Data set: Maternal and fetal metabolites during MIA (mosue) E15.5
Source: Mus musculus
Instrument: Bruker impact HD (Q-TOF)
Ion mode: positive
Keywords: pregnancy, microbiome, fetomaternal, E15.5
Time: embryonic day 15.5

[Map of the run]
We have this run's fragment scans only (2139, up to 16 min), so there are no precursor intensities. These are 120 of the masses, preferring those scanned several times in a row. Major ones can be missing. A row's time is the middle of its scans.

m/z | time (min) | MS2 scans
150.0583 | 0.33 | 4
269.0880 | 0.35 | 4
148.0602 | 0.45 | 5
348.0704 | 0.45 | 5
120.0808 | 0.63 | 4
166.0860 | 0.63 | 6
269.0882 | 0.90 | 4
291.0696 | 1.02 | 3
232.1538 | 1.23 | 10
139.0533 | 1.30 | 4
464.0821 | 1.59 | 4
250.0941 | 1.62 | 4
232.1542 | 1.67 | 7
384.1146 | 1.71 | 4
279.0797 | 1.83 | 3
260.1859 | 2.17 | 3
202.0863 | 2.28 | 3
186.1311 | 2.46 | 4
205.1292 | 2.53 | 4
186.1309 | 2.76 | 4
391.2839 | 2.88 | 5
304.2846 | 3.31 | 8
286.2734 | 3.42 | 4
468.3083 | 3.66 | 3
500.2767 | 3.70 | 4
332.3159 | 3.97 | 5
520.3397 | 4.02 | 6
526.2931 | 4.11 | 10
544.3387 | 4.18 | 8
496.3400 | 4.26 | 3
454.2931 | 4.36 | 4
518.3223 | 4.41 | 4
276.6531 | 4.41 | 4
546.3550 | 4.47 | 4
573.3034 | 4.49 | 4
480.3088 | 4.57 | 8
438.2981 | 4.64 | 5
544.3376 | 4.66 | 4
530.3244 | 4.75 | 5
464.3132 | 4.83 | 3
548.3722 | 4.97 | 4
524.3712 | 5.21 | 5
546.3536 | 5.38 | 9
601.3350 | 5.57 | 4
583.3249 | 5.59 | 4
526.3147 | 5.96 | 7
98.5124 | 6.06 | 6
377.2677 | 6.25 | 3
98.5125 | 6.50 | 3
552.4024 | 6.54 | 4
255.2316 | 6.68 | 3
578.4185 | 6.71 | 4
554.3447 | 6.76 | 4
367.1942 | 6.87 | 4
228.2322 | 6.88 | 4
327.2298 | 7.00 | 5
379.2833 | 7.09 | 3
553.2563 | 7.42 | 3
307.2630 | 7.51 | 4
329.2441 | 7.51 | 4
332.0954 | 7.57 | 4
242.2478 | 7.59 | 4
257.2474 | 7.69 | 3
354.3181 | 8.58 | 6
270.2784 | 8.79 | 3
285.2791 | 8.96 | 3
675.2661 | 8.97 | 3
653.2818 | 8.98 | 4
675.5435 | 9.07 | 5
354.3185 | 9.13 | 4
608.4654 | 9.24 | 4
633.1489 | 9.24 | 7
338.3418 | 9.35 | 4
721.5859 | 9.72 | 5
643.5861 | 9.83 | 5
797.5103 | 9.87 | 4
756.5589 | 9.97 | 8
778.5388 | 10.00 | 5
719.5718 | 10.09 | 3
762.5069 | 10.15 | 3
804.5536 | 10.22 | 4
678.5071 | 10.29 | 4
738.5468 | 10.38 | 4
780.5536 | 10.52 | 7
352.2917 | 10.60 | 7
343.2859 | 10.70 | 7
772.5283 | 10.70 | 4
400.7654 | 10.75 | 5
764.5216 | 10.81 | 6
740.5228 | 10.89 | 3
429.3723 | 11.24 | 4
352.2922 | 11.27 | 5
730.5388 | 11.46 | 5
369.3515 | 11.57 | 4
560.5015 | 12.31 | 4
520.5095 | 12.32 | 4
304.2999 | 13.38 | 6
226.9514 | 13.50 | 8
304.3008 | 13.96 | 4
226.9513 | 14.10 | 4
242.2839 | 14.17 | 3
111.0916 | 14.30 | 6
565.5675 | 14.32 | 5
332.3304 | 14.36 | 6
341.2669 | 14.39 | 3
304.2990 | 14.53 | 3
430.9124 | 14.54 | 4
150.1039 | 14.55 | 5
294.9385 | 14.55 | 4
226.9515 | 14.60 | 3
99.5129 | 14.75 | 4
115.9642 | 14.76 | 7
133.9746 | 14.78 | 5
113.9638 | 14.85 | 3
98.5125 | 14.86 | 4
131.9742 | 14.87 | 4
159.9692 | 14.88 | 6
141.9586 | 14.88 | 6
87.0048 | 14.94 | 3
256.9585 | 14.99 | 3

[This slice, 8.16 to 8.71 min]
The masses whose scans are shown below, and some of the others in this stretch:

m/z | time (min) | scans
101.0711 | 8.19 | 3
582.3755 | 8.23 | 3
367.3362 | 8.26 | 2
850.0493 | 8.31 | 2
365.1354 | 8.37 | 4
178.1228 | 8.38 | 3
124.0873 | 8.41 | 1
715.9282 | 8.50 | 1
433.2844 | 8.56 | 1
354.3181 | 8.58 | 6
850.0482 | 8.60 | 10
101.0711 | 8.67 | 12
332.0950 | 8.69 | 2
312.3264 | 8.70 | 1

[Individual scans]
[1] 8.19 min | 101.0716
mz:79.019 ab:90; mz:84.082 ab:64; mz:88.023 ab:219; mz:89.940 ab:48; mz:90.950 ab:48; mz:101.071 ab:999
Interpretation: Ion formula probably C4H9N2O+. This scan alone may not settle the call.

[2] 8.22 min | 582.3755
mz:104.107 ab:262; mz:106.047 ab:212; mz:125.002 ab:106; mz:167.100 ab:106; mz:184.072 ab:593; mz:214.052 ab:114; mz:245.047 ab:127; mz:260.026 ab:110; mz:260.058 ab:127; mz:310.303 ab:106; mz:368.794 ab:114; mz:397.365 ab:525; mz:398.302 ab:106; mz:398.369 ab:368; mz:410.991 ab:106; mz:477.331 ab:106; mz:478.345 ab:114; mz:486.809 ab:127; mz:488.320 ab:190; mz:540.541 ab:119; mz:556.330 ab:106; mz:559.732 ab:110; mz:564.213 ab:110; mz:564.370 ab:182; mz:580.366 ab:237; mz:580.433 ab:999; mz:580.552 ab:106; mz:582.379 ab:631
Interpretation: Fragment formulas: 477.331 C25H50O6P+, 397.365 C25H49O3+, 184.072 C5H15NO4P+, 104.107 C5H14NO+. Ion formula probably C28H57NO9P+.

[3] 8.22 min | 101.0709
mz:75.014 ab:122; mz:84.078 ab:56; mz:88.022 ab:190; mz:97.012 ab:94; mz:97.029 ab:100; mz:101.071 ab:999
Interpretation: Ion formula probably C4H9N2O+.

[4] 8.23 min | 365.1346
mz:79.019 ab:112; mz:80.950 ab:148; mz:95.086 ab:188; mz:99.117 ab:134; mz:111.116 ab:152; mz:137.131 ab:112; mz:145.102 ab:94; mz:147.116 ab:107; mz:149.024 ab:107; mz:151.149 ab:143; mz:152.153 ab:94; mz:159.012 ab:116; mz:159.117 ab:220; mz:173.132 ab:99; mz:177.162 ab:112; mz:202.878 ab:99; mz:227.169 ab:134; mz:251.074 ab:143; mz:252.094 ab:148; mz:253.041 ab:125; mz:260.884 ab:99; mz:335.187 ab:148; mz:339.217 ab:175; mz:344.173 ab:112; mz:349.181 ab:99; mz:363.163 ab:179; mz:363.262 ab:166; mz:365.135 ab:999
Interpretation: By mass alone: 159.117 C12H15+, 111.116 C8H15+, 99.117 C7H15+, 95.086 C7H11+, 79.019 C5H3O+.

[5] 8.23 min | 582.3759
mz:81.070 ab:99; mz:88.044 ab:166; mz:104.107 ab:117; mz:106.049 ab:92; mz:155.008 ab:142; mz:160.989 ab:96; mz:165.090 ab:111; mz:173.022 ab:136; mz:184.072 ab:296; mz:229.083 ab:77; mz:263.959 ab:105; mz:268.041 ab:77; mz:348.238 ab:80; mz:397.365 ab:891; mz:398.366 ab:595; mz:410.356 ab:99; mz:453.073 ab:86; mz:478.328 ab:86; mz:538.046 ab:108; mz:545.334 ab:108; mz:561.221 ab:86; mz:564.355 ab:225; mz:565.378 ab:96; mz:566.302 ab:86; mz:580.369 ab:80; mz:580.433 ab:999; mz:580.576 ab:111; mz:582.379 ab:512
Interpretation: By mass alone: 106.049 C3H8NO3+, 104.107 C5H14NO+, 81.070 C6H9+.

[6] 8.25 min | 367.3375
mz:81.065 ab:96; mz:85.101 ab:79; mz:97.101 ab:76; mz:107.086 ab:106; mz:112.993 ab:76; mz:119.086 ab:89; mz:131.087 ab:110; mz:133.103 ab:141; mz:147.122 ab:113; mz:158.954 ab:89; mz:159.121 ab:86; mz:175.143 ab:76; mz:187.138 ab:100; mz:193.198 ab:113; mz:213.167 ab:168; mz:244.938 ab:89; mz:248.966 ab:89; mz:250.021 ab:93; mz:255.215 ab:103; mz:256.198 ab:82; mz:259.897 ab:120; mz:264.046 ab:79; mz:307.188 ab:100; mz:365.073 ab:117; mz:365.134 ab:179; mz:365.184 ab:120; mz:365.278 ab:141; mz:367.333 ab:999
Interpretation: Ion formula probably C27H43+. This scan alone may not settle the call. Some main peaks are unassigned, so the spectrum may be mixed.

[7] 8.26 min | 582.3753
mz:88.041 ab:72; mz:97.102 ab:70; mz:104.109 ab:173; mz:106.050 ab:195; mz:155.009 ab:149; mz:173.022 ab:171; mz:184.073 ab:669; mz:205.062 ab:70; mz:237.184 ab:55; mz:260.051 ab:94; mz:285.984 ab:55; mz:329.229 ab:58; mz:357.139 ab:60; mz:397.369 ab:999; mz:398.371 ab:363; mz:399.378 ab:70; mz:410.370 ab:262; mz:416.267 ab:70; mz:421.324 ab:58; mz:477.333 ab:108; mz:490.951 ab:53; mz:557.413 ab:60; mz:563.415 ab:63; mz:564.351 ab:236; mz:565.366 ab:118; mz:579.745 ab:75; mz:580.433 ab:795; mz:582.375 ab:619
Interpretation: By mass alone: 106.050 C3H8NO3+, 97.102 C7H13+.

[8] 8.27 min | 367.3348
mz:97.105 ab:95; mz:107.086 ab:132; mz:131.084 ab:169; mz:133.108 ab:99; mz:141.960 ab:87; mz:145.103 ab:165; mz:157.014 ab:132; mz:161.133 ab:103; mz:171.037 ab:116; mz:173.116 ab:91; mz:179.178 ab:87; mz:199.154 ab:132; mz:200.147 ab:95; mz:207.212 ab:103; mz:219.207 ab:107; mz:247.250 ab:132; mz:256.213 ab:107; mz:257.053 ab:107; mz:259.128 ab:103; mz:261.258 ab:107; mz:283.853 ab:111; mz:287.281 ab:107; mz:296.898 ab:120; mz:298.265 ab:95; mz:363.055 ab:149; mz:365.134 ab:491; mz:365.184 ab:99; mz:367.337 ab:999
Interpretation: Ion formula probably C27H43+. This scan alone may not settle the call. Some main peaks are unassigned, so the spectrum may be mixed.

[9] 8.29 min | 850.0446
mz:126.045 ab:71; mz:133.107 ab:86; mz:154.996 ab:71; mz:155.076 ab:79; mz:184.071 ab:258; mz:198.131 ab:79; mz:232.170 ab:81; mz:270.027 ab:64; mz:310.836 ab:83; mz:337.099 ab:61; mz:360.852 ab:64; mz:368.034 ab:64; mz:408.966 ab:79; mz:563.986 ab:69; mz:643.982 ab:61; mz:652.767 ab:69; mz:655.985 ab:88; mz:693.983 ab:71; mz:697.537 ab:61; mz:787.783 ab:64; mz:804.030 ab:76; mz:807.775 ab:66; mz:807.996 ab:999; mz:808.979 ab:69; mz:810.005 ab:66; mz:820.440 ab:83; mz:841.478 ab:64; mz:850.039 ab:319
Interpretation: Neutral losses: C3H6 to 807.996.

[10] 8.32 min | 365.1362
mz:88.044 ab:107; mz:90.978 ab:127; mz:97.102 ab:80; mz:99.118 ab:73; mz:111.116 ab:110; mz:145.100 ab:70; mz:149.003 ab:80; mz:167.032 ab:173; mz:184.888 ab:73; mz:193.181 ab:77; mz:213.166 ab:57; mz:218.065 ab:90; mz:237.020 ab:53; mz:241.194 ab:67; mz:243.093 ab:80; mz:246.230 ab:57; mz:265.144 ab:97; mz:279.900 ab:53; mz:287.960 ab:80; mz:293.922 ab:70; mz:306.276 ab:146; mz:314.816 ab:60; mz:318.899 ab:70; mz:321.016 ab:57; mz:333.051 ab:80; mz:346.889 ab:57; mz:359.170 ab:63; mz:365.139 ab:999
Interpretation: By mass alone: 145.100 C11H13+, 111.116 C8H15+.

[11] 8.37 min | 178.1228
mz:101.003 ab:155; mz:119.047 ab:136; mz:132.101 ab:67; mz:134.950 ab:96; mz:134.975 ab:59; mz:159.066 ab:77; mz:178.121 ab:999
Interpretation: Ion formula probably C11H16NO+. This scan alone may not settle the call.

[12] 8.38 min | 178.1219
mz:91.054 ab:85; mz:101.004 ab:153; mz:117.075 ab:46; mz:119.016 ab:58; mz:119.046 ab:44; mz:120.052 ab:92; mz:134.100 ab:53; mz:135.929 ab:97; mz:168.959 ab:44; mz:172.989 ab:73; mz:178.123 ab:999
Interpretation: Ion formula probably C11H16NO+.

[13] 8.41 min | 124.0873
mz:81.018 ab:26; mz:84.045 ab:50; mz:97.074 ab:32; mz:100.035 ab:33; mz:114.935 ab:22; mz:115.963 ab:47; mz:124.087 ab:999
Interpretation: Ion formula probably C6H10N3+. This scan alone may not settle the call.

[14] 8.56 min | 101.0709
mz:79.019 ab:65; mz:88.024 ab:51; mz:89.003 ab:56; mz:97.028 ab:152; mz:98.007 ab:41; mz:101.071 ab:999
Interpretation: Ion formula probably C4H9N2O+. This scan alone may not settle the call.

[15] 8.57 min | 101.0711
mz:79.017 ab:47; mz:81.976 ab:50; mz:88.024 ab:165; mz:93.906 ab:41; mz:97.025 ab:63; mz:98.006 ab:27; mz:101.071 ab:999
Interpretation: Ion C4H9N2O+, likely [M+H]+ of C4H8N2O; structure open.

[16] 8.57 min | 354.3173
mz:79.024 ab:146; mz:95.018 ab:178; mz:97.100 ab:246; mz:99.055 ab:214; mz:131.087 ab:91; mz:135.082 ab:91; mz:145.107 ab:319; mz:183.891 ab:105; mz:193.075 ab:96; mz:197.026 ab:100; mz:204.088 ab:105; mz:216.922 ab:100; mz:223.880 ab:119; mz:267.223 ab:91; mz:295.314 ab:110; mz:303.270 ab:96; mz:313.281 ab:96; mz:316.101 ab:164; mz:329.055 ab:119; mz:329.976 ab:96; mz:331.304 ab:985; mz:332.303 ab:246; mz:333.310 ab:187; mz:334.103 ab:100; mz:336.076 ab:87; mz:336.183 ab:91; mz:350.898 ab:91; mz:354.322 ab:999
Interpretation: By mass alone: 145.107 C5H13N4O+, 99.055 C4H7N2O+, 97.100 C7H13+.

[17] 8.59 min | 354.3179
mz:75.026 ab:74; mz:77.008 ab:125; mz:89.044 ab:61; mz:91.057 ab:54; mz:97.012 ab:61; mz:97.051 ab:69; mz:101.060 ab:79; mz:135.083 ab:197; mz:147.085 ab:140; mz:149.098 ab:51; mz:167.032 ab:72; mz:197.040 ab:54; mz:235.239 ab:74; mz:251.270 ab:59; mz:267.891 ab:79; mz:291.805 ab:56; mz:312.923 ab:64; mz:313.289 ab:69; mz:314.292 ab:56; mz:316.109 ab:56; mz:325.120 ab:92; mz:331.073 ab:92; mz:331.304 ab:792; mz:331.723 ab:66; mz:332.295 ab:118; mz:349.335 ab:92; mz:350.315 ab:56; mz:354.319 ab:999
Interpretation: Unknown.

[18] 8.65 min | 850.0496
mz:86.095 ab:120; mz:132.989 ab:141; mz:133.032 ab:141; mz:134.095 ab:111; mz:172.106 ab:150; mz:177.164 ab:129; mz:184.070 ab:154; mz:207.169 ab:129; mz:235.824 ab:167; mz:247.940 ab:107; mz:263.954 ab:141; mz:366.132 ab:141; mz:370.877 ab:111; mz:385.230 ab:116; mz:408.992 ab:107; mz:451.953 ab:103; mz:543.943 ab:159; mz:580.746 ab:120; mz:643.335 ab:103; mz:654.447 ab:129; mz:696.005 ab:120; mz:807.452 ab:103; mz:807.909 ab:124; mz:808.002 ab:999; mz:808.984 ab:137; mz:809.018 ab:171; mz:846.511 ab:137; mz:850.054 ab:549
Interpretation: Neutral losses: C3H6 to 808.002. By mass alone: 134.095 C9H12N+, 86.095 C5H12N+.

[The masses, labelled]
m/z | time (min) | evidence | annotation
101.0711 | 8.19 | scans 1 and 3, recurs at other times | tentatively C4H9N2O+ (perhaps background, or a peak's tail)
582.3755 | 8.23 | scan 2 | tentatively C28H57NO9P+
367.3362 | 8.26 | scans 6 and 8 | tentatively C27H43+ (the spectrum may be mixed)
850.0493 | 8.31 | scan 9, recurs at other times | unassigned (perhaps background, or a peak's tail)
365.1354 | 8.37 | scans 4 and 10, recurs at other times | unassigned (perhaps background, or a peak's tail)
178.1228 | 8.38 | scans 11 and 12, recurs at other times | tentatively C11H16NO+ (perhaps background, or a peak's tail)
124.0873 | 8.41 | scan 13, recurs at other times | tentatively C6H10N3+ (perhaps background, or a peak's tail)
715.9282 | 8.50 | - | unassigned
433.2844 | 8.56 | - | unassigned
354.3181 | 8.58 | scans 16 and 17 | unassigned
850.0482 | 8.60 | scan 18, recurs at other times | unassigned (perhaps background, or a peak's tail)
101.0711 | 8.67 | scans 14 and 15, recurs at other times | probably C4H8N2O [M+H]+ (perhaps background, or a peak's tail)
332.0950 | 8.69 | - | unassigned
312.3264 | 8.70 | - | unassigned